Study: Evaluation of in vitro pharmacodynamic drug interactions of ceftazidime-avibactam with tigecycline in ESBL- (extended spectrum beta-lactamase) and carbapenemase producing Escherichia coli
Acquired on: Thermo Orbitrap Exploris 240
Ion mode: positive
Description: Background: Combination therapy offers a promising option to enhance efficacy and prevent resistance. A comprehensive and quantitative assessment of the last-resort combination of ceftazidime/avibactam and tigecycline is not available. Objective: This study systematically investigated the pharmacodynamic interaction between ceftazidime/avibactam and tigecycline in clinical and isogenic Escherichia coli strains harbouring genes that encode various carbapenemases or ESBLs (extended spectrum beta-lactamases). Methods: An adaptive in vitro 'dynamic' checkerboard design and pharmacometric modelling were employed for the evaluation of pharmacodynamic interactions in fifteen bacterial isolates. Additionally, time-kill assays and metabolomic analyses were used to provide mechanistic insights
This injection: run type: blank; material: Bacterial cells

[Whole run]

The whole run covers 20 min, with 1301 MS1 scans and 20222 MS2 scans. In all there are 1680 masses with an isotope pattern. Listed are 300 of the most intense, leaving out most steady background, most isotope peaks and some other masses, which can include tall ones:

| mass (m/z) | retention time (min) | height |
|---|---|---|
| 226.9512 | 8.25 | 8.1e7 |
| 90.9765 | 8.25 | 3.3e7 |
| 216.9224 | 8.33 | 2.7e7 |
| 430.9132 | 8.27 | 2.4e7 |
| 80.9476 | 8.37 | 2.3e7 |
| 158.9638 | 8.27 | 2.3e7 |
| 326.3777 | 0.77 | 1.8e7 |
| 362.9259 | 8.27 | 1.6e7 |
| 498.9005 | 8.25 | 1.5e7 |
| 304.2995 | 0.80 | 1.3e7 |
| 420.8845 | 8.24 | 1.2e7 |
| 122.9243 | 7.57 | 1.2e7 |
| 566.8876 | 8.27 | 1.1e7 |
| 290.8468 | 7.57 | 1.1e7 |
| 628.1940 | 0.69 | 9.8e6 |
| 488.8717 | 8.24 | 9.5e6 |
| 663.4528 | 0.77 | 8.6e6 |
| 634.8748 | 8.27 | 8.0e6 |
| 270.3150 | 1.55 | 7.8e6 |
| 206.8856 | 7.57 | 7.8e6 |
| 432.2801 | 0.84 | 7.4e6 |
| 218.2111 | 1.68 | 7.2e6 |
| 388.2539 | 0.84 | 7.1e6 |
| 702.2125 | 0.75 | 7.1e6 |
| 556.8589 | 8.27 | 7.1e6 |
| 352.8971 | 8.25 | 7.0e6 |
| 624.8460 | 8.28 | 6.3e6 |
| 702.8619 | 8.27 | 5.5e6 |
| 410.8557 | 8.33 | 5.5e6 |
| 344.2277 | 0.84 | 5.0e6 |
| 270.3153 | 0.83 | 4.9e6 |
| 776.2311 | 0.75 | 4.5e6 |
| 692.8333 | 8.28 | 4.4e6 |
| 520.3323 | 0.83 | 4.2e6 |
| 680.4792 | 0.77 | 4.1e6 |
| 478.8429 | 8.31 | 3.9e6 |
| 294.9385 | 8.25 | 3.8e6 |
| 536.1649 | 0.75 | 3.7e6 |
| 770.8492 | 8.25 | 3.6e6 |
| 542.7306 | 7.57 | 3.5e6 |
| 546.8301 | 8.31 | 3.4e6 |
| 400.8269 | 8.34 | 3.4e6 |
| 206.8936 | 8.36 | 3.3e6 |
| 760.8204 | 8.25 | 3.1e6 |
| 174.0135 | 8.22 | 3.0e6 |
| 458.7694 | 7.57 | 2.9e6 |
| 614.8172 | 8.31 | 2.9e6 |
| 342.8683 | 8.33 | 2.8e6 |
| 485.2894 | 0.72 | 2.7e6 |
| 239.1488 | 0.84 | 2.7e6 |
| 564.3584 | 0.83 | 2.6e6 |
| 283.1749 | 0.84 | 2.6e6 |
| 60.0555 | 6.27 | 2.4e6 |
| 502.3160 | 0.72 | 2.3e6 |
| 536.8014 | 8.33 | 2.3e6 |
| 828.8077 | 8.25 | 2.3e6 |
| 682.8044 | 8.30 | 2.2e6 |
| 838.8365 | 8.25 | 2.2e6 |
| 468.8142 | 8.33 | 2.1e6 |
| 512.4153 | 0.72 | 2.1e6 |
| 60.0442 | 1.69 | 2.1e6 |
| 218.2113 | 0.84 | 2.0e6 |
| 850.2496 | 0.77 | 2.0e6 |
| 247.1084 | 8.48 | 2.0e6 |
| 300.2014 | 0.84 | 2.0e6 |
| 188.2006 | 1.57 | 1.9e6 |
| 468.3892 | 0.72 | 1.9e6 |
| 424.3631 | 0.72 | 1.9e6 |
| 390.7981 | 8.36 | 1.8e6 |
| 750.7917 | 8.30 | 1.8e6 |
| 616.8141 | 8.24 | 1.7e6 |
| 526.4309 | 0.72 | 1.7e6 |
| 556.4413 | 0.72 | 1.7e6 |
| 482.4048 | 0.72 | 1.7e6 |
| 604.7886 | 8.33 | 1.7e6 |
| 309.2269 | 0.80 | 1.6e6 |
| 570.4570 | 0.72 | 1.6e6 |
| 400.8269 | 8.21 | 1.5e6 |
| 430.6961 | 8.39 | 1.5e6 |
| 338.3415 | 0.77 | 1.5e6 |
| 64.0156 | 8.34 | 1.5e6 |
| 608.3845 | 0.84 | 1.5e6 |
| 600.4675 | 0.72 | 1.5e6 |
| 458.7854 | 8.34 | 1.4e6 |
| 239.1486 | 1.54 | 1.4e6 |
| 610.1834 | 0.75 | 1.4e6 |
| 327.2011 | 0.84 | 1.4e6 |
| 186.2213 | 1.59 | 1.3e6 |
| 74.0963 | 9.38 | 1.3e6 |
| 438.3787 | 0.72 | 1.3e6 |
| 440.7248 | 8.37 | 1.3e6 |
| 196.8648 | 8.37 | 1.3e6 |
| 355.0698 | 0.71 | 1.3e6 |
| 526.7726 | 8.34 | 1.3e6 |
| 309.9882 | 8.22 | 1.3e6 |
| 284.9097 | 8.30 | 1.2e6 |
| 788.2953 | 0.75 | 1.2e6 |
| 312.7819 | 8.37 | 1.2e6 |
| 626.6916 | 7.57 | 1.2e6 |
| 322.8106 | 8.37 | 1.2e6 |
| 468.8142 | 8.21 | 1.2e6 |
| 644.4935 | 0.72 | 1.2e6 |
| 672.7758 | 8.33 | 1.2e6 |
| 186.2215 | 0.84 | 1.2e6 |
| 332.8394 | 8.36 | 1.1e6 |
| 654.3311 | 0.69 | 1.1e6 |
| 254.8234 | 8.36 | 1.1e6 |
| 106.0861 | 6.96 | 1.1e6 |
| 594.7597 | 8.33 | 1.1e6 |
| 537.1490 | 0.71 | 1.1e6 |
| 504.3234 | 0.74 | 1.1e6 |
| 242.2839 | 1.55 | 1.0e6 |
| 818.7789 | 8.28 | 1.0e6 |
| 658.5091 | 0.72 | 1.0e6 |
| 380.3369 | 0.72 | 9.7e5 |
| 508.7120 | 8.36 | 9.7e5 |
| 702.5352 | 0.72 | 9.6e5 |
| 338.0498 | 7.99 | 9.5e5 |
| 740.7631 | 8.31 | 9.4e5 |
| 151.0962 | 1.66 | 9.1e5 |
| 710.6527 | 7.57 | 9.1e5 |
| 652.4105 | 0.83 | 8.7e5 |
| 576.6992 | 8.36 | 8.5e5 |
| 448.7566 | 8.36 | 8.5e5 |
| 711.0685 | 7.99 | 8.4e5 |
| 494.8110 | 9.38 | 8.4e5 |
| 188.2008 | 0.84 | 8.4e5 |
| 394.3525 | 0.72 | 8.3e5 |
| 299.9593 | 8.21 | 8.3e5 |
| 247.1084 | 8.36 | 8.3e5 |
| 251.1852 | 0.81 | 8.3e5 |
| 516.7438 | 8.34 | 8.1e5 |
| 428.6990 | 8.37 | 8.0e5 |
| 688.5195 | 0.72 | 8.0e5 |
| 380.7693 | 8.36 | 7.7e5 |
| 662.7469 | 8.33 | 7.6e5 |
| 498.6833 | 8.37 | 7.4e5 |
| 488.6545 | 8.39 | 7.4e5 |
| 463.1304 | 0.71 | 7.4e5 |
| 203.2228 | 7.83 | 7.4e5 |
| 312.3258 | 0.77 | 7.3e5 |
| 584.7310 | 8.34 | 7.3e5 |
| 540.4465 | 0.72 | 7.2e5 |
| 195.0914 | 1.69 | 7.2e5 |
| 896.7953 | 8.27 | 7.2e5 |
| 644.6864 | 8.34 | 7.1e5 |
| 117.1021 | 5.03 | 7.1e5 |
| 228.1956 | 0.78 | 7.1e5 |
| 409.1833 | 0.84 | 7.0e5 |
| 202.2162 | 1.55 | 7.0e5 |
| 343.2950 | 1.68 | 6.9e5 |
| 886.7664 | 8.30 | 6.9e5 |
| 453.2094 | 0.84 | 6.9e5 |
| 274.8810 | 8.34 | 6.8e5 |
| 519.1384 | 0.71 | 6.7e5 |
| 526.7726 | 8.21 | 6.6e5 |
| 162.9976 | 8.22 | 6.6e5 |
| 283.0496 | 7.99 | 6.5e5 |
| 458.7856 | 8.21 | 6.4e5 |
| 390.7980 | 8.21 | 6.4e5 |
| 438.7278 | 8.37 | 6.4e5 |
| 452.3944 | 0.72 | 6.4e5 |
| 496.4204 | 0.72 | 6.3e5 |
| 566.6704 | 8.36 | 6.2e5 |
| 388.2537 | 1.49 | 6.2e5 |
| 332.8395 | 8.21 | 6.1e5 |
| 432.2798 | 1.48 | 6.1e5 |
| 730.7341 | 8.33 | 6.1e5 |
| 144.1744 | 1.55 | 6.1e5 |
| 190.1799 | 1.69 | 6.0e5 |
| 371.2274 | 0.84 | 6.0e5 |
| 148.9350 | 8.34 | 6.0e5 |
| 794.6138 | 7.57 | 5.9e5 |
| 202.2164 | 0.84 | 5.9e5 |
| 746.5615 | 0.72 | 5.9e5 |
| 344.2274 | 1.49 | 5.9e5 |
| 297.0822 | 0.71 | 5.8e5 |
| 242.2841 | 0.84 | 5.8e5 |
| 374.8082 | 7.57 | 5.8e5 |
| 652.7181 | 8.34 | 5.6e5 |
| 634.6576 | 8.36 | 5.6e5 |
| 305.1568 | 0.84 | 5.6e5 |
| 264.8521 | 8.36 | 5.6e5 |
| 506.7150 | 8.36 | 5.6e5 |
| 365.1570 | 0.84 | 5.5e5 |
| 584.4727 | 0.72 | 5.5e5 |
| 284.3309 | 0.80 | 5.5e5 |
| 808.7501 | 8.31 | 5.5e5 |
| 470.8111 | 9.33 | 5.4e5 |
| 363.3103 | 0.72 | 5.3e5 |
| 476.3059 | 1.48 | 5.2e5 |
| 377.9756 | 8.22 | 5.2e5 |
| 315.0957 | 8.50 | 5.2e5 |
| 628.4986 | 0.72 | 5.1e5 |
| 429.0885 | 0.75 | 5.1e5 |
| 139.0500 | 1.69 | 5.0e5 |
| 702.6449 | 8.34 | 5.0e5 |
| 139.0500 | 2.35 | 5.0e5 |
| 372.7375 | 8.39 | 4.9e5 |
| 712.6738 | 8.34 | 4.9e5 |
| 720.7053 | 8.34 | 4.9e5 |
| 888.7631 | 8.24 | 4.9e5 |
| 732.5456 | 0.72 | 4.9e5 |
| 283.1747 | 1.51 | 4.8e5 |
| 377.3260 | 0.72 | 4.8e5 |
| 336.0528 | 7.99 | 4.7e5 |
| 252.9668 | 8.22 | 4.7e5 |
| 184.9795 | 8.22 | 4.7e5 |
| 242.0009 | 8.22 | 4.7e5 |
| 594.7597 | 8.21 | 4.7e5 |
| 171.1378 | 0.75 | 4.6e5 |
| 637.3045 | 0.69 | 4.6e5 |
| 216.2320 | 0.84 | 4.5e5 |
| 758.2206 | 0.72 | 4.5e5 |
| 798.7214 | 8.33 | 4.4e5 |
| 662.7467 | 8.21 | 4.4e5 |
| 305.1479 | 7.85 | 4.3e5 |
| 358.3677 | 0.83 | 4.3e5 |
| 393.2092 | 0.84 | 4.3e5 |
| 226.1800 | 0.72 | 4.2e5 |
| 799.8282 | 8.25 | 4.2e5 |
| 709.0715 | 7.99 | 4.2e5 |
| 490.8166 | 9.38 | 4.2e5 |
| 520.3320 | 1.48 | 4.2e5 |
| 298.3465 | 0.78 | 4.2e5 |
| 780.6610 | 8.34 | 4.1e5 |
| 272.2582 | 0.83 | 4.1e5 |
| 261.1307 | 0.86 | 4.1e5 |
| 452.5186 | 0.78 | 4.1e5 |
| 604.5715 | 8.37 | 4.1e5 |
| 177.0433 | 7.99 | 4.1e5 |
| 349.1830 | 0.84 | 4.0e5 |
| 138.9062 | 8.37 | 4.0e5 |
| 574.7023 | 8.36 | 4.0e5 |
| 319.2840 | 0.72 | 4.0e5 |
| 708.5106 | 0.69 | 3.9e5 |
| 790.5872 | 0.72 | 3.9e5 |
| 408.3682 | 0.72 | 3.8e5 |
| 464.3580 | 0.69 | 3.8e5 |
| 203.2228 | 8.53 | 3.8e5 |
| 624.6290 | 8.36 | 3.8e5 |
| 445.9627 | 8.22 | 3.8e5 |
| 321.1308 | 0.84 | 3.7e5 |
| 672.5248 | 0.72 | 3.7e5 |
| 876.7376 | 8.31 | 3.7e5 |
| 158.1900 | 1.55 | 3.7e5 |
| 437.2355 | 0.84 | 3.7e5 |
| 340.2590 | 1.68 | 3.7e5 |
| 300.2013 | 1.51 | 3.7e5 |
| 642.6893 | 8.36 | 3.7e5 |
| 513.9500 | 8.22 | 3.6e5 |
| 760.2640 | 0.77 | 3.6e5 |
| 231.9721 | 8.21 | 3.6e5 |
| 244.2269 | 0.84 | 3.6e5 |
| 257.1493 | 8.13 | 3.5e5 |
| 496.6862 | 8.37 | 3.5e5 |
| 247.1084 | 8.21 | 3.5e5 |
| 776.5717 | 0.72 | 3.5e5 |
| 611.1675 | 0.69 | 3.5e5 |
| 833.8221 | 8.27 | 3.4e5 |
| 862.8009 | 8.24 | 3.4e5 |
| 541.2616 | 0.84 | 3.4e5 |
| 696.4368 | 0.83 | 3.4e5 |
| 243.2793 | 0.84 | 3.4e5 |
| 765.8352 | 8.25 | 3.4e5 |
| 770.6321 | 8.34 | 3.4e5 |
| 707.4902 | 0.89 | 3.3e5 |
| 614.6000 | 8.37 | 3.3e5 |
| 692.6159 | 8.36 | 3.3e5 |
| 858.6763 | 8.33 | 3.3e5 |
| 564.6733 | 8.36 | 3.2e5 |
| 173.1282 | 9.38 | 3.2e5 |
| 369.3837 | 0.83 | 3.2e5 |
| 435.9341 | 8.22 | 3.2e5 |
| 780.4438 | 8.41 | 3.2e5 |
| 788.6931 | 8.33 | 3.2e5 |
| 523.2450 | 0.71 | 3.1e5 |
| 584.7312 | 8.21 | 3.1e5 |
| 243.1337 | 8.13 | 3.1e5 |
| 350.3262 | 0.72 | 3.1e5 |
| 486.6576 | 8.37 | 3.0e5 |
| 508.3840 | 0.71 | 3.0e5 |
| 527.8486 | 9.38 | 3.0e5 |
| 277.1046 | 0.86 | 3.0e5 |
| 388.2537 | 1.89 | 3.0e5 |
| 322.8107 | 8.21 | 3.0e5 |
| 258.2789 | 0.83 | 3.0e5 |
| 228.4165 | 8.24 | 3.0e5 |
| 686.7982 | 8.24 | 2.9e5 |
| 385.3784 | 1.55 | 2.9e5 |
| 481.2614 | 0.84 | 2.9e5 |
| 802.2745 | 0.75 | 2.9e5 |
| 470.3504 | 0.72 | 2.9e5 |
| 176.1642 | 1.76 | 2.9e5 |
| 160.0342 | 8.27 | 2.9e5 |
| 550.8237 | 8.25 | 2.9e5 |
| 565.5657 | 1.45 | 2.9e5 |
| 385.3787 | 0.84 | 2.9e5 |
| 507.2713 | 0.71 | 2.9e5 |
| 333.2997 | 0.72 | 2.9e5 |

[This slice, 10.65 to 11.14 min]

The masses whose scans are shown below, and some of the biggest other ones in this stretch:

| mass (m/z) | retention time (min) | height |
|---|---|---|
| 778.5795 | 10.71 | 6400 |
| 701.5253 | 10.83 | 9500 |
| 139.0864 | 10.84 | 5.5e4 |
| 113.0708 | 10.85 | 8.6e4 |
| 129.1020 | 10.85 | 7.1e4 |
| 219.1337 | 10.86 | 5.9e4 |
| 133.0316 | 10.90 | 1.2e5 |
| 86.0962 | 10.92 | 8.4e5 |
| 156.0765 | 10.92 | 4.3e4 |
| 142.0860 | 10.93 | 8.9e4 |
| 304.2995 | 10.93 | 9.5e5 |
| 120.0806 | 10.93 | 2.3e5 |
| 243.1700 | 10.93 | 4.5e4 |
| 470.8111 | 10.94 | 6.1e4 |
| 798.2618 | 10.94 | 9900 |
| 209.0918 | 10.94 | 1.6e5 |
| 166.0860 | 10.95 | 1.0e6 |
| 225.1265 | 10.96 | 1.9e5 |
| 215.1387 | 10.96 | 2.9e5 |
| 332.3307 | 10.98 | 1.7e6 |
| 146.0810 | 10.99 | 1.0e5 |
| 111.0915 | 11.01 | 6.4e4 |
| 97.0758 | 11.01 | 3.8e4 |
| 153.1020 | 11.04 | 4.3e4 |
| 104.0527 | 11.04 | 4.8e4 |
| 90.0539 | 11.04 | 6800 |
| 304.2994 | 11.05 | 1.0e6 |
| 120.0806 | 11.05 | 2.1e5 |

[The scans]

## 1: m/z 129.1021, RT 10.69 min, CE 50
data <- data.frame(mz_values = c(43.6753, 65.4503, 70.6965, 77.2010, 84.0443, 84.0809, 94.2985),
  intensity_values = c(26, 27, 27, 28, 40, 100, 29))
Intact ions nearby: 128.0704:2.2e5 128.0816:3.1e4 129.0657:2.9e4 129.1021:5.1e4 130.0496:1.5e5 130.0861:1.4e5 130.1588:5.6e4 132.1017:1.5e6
Ion C6H13N2O+, likely [M+H]+ of C6H12N2O; structure open. Confidence 0.70. The spectrum may be mixed.
Peak formulas, by exact mass: 84.0809: C5H10N+ loss of CH3NO; 84.0443: C4H6NO+ loss of C2H7N

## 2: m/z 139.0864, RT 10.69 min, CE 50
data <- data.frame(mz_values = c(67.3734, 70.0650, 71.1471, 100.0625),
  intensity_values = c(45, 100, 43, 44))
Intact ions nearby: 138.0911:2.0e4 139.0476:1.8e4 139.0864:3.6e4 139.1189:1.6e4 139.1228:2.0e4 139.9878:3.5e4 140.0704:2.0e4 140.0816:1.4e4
The ion is C7H11N2O+. Another ion of the same compound would help confirm this. Confidence 0.98. The spectrum may be mixed.
Peak formulas, by exact mass: 70.0650: C4H8N+ loss of C3H3NO

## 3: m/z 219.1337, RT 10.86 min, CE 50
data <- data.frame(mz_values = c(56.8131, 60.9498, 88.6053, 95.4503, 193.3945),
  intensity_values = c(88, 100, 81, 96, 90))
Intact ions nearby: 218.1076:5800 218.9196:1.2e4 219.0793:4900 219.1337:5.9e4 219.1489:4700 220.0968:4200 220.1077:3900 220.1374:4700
The ion is C9H19N2O4+. This scan alone may not settle the call. Some main peaks are unassigned, so the spectrum may be mixed.

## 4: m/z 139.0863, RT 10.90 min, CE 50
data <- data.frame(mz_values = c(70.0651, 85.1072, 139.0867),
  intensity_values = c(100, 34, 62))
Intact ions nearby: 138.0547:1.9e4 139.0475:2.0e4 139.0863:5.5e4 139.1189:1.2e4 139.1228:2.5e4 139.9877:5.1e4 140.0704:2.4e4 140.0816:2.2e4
The ion is C7H11N2O+. Another ion of the same compound would help confirm this. Confidence 0.98.
Peak formulas, by exact mass: 139.0867: C7H11N2O+ (precursor); 70.0651: C4H8N+ loss of C3H3NO

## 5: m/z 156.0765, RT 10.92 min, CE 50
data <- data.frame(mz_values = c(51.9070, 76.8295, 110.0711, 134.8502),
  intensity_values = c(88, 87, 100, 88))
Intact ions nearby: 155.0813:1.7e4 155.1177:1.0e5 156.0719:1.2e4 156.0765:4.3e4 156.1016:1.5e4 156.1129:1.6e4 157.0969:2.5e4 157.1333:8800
Ion C6H10N3O2+, likely [M+H]+ of C6H9N3O2; structure open. Some main peaks are unassigned, so the spectrum may be mixed. The spectrum may be mixed.

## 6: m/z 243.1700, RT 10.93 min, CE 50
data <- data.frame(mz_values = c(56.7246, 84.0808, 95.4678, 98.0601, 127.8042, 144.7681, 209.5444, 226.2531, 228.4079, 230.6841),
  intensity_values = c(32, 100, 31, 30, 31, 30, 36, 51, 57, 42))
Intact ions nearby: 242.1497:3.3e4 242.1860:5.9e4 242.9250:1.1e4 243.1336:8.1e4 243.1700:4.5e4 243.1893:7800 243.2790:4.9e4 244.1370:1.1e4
The ion is C12H23N2O3+. This scan alone may not settle the call. Some main peaks are unassigned, so the spectrum may be mixed. The spectrum may be mixed.

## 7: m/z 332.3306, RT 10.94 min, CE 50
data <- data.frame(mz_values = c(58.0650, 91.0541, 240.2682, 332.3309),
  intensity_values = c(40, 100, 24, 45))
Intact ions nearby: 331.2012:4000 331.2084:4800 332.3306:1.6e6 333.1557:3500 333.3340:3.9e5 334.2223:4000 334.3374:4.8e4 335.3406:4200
[M]+ of C23H42N: Benzyl-dimethyl-tetradecylammonium, CCCCCCCCCCCCCC[N+](C)(C)Cc1ccccc1, or an isomer much like it. Confidence 0.97. Class: Benzene and substituted derivatives.
Peak formulas, by exact mass: 332.3309: C23H42N+ (precursor); 240.2682: C16H34N+ loss of C7H8; 91.0541: C7H7+; 58.0650: C3H8N+

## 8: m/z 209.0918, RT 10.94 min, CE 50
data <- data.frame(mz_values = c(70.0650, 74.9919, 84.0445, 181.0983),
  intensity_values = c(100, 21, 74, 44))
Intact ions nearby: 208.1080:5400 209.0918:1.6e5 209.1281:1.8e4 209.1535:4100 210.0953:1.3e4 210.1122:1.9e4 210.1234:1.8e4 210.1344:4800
The ion is C10H13N2O3+. Confidence 1.00. Class: Carboxylic acids and derivatives.
Peak formulas, by exact mass: 84.0445: C4H6NO+; 70.0650: C4H8N+
Chance of each structure: 1,7-diazatricyclo[7.3.0.03,7]dodecane-2,6,8-trione, O=C1C2CCC(=O)N2C(=O)C2CCCN12 as [M+H]+ (0.21); Cyclo(Pro-Glu), O=C(O)CCC1NC(=O)C2CCCN2C1=O as [M+H-H2O]+ (0.10); PyroGlu-Pro, O=C1CCC(C(=O)N2CCCC2C(=O)O)N1 as [M+H-H2O]+ (0.06); other (0.63)

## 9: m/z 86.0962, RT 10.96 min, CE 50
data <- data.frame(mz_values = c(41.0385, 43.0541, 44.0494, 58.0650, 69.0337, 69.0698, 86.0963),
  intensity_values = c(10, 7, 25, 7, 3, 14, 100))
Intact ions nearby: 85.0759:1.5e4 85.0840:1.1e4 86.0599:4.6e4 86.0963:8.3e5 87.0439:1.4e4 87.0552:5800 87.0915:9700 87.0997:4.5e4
The ion is C5H12N+. Possibly formed in the source. Confidence 1.00.
Peak formulas, by exact mass: 86.0963: C5H12N+ (precursor); 69.0698: C5H9+ loss of NH3; 58.0650: C3H8N+ loss of C2H4; 44.0494: C2H6N+ loss of C3H6; 43.0541: C3H7+ loss of C2H5N; 41.0385: C3H5+ loss of C2H7N

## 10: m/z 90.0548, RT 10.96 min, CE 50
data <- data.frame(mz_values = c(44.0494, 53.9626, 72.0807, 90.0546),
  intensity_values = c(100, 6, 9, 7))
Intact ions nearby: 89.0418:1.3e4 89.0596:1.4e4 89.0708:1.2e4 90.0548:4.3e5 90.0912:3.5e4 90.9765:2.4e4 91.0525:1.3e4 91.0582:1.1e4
The ion is C3H8NO2+. Confidence 1.00.
Peak formulas, by exact mass: 90.0546: C3H8NO2+ (precursor); 44.0494: C2H6N+ loss of CH2O2
Chance of each structure for C3H7NO2 [M+H]+: Alanine, CC(N)C(=O)O (0.26); Sarcosine, CNCC(=O)O (0.03); other (0.71)

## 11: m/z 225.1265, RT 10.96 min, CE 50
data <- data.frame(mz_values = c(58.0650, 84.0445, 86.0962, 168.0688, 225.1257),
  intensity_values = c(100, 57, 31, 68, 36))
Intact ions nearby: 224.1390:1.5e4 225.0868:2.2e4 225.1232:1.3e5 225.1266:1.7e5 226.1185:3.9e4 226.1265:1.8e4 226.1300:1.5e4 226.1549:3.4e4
The ion is C8H21N2O3S+. Confidence 1.00. Class: Organic sulfonic acids and derivatives.
Peak formulas, by exact mass: 225.1257: C8H21N2O3S+ (precursor); 168.0688: C5H14NO3S+ loss of C3H7N; 86.0962: C5H12N+; 84.0445: C4H6NO+; 58.0650: C3H8N+

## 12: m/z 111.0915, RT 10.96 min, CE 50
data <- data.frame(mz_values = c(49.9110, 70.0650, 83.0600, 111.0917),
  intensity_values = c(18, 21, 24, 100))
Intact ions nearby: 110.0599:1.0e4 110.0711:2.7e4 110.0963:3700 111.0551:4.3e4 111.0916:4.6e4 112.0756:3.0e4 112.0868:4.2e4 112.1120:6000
The ion is C6H11N2+. Confidence 1.00.
Peak formulas, by exact mass: 111.0917: C6H11N2+ (precursor); 83.0600: C4H7N2+ loss of C2H4; 70.0650: C4H8N+ loss of C2H3N

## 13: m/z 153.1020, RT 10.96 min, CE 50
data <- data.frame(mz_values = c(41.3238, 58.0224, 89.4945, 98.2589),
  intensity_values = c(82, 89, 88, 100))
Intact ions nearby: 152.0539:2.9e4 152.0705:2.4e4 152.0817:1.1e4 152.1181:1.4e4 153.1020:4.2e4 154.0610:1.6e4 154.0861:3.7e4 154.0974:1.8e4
Best ion formula, uncertain: C8H13N2O+. Possibly formed in the source. Some main peaks are unassigned, so the spectrum may be mixed.

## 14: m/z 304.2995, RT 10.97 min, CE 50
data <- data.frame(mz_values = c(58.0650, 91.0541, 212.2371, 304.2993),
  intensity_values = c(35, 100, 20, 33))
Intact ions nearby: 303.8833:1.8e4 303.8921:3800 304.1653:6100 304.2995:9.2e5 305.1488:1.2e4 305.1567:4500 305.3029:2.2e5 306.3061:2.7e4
[M]+ of C21H38N: Benzododecinium, CCCCCCCCCCCC[N+](C)(C)Cc1ccccc1, or an isomer much like it. Confidence 0.97. Class: Benzene and substituted derivatives.
Peak formulas, by exact mass: 304.2993: C21H38N+ (precursor); 212.2371: C14H30N+ loss of C7H8; 91.0541: C7H7+; 58.0650: C3H8N+

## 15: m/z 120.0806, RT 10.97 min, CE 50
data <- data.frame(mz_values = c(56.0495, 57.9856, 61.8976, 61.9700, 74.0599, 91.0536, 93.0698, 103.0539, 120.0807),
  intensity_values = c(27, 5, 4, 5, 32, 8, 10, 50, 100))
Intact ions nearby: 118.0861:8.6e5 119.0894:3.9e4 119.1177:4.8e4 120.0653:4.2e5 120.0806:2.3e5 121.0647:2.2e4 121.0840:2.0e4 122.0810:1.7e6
The ion is C8H10N+. Possibly formed in the source. Confidence 1.00.
Peak formulas, by exact mass: 120.0807: C8H10N+ (precursor); 103.0539: C8H7+ loss of NH3; 93.0698: C7H9+ loss of HCN; 91.0536: C7H7+ loss of CH3N; 56.0495: C3H6N+ loss of C5H4

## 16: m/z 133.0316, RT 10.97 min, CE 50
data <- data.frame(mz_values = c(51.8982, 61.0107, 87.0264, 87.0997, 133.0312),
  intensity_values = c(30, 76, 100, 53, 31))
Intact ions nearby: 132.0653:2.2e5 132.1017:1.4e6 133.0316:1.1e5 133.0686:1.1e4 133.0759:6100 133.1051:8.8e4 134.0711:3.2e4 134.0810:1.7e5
The ion is C5H9O2S+. Confidence 0.99.
Peak formulas, by exact mass: 133.0312: C5H9O2S+ (precursor); 87.0264: C4H7S+ loss of CH2O2; 61.0107: C2H5S+ loss of C3H4O2

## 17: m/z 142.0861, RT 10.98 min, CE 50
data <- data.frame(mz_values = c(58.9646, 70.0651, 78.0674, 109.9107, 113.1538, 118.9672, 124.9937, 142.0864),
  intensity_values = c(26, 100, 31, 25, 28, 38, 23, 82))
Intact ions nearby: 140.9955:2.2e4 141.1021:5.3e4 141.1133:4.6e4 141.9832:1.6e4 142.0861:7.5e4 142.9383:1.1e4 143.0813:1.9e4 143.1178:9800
Best ion formula, uncertain: C7H12NO2+.

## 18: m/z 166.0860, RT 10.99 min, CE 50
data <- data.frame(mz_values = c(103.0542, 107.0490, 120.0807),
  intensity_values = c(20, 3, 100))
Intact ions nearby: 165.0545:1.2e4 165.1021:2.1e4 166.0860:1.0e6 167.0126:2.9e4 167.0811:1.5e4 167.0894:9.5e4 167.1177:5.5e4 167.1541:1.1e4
[M+H]+ of C9H11NO2: Phenylalanine, NC(Cc1ccccc1)C(=O)O. Confidence 0.95. Class: Carboxylic acids and derivatives.
Peak formulas, by exact mass: 120.0807: C8H10N+ phenylalanine immonium; 103.0542: C8H7+ loss of CH5NO2
Chance of each structure for C9H11NO2 [M+H]+: Phenylalanine, NC(Cc1ccccc1)C(=O)O (0.95); other (0.05)

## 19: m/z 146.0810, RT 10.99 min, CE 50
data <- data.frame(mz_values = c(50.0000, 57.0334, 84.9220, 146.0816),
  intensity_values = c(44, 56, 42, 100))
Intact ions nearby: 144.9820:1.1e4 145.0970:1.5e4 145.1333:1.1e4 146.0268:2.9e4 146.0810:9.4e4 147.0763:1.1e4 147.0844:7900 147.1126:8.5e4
The ion is C6H12NO3+. Confidence 0.90.
Peak formulas, by exact mass: 146.0816: C6H12NO3+ (precursor); 57.0334: C3H5O+ loss of C3H7NO2

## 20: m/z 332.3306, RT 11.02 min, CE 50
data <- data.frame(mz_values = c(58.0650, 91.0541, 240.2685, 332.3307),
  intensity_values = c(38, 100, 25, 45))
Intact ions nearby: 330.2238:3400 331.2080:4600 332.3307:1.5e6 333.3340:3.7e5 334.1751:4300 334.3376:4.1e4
The ion is C23H42N+. Confidence 1.00. Class: Benzene and substituted derivatives.
Peak formulas, by exact mass: 332.3307: C23H42N+ (precursor); 240.2685: C16H34N+ loss of C7H8; 91.0541: C7H7+; 58.0650: C3H8N+

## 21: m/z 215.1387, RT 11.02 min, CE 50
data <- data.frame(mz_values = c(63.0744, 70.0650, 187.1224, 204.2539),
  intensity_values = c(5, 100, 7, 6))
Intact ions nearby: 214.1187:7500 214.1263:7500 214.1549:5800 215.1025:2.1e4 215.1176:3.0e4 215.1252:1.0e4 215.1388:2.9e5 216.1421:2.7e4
The ion is C10H19N2O3+. Confidence 0.97. Class: Carboxylic acids and derivatives.
Peak formulas, by exact mass: 70.0650: C4H8N+

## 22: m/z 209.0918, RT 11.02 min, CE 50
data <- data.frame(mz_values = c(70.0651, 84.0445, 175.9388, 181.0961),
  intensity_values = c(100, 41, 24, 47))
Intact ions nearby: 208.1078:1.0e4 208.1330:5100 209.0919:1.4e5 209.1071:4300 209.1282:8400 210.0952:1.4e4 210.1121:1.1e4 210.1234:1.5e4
The ion is C10H13N2O3+. Confidence 0.97. Class: Carboxylic acids and derivatives.
Peak formulas, by exact mass: 84.0445: C4H6NO+; 70.0651: C4H8N+

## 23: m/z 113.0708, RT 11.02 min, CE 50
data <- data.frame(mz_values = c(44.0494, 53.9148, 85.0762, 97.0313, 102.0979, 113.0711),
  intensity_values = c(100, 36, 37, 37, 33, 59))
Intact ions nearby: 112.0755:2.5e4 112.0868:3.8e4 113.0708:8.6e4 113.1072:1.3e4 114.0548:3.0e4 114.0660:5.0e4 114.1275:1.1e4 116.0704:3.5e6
The ion is C5H9N2O+. Confidence 0.93.
Peak formulas, by exact mass: 113.0711: C5H9N2O+ (precursor); 85.0762: C4H9N2+ loss of CO; 44.0494: C2H6N+ loss of C3H3NO

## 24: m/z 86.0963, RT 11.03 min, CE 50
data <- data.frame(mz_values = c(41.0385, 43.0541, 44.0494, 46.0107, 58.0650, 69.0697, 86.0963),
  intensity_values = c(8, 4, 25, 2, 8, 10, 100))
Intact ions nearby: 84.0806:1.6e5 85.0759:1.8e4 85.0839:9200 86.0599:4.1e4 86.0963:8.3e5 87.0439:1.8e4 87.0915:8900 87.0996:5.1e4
The ion is C5H12N+. Possibly formed in the source. Confidence 1.00.
Peak formulas, by exact mass: 86.0963: C5H12N+ (precursor); 69.0697: C5H9+ loss of NH3; 58.0650: C3H8N+ loss of C2H4; 44.0494: C2H6N+ loss of C3H6; 43.0541: C3H7+ loss of C2H5N; 41.0385: C3H5+ loss of C2H7N

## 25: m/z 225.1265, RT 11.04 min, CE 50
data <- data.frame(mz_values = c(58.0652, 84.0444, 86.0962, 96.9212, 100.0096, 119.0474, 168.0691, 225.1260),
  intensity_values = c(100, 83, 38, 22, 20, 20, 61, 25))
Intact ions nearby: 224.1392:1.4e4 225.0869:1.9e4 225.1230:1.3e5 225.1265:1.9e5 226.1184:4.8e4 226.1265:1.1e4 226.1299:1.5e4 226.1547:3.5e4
The ion is C8H21N2O3S+. Confidence 1.00. Class: Organic sulfonic acids and derivatives.
Peak formulas, by exact mass: 225.1260: C8H21N2O3S+ (precursor); 168.0691: C5H14NO3S+ loss of C3H7N; 86.0962: C5H12N+; 84.0444: C4H6NO+; 58.0652: C3H8N+

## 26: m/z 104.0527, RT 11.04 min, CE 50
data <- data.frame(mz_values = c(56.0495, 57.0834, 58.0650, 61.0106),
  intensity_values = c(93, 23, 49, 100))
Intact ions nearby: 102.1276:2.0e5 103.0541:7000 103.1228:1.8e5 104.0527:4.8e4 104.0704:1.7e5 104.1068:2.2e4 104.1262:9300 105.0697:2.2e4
The ion is C4H10NS+. Possibly formed in the source. Confidence 1.00.
Peak formulas, by exact mass: 61.0106: C2H5S+ loss of C2H5N; 58.0650: C3H8N+ loss of CH2S; 56.0495: C3H6N+ loss of CH4S

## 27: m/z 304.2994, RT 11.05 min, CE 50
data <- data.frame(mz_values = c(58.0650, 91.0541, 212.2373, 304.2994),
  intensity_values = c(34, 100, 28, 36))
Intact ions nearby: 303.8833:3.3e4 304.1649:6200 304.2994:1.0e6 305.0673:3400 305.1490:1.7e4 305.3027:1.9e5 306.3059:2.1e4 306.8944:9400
The ion is C21H38N+. Confidence 1.00. Class: Benzene and substituted derivatives.
Peak formulas, by exact mass: 304.2994: C21H38N+ (precursor); 212.2373: C14H30N+ loss of C7H8; 91.0541: C7H7+; 58.0650: C3H8N+

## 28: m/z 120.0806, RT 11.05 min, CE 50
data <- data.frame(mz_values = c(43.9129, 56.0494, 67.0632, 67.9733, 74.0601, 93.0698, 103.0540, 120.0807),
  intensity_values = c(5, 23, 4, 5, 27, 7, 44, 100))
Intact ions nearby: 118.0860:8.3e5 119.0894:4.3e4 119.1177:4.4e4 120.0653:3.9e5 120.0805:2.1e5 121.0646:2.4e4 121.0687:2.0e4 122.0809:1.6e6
The ion is C8H10N+. Possibly formed in the source. Confidence 1.00.
Peak formulas, by exact mass: 120.0807: C8H10N+ (precursor); 103.0540: C8H7+ loss of NH3; 93.0698: C7H9+ loss of HCN; 56.0494: C3H6N+ loss of C5H4

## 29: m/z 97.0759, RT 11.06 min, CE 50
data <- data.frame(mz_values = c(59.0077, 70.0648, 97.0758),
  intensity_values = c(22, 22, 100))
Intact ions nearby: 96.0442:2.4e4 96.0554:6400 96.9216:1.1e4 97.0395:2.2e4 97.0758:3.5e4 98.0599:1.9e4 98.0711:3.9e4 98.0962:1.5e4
The ion is C5H9N2+. Another ion of the same compound would help confirm this. Confidence 0.98.
Peak formulas, by exact mass: 97.0758: C5H9N2+ (precursor); 70.0648: C4H8N+ loss of HCN

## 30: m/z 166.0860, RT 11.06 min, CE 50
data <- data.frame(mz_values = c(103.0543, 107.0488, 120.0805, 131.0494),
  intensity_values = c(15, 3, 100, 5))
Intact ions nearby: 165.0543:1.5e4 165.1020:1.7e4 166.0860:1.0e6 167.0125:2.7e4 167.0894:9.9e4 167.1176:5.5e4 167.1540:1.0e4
[M+H]+ of C9H11NO2: Phenylalanine, NC(Cc1ccccc1)C(=O)O. Confidence 0.95. Class: Carboxylic acids and derivatives.
Peak formulas, by exact mass: 131.0494: C9H7O+ loss of H2O + NH3; 120.0805: C8H10N+ phenylalanine immonium; 103.0543: C8H7+ loss of CH5NO2
Chance of each structure for C9H11NO2 [M+H]+: Phenylalanine, NC(Cc1ccccc1)C(=O)O (0.95); other (0.05)

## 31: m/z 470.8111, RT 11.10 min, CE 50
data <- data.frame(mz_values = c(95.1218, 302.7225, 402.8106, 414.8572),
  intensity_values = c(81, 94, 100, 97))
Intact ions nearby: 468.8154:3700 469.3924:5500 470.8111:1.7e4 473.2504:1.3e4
Likely inorganic or metal-containing ion. Confidence 0.65.

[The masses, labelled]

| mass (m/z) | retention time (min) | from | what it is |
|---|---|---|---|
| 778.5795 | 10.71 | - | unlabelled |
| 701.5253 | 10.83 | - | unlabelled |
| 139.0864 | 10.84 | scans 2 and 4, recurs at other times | probably C7H11N2O+ (the spectrum may be mixed) (perhaps background, or a peak's tail) |
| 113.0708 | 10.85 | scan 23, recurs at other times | C5H9N2O+ (perhaps background, or a peak's tail) |
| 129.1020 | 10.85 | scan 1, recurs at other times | probably C6H12N2O [M+H]+ (the spectrum may be mixed) (perhaps background, or a peak's tail) |
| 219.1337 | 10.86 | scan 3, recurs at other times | probably C9H19N2O4+ (the spectrum may be mixed) (perhaps background, or a peak's tail) |
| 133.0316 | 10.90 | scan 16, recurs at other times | C5H9O2S+ (perhaps background, or a peak's tail) |
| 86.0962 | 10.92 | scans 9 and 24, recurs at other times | C5H12N+ (perhaps background, or a peak's tail) |
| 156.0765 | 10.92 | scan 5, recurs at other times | probably C6H9N3O2 [M+H]+ (the spectrum may be mixed) (perhaps background, or a peak's tail) |
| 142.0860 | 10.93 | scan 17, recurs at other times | tentatively C7H12NO2+ (perhaps background, or a peak's tail) |
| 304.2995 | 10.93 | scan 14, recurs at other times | Benzododecinium or an isomer, C21H38N [M]+, usually a lab contaminant (perhaps background, or a peak's tail) |
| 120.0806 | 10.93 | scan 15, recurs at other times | C8H10N+ (perhaps background, or a peak's tail) |
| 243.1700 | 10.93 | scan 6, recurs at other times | probably C12H23N2O3+ (the spectrum may be mixed) (perhaps background, or a peak's tail) |
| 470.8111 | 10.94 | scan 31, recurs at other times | probably an inorganic or metal-containing ion (perhaps background, or a peak's tail) |
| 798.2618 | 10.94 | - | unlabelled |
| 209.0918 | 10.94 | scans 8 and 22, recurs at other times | C10H13N2O3+ (perhaps background, or a peak's tail) |
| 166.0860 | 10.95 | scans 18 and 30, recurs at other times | Phenylalanine, C9H11NO2 [M+H]+ (perhaps background, or a peak's tail) |
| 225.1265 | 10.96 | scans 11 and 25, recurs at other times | C8H21N2O3S+ (perhaps background, or a peak's tail) |
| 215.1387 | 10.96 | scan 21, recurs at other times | C10H19N2O3+ (perhaps background, or a peak's tail) |
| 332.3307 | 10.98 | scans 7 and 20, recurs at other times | Benzyl-dimethyl-tetradecylammonium or an isomer, C23H42N [M]+, usually a lab contaminant (perhaps background, or a peak's tail) |
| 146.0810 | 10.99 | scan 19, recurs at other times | C6H12NO3+ (perhaps background, or a peak's tail) |
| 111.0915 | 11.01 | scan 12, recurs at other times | C6H11N2+ (perhaps background, or a peak's tail) |
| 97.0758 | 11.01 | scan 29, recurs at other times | probably C5H9N2+ (perhaps background, or a peak's tail) |
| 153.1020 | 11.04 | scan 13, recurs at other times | tentatively C8H13N2O+ (the spectrum may be mixed) (perhaps background, or a peak's tail) |
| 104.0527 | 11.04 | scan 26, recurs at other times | C4H10NS+ (perhaps background, or a peak's tail) |
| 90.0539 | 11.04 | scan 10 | C3H8NO2+ |
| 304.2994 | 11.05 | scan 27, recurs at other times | C21H38N+ (perhaps background, or a peak's tail) |
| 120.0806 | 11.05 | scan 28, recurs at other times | C8H10N+ (perhaps background, or a peak's tail) |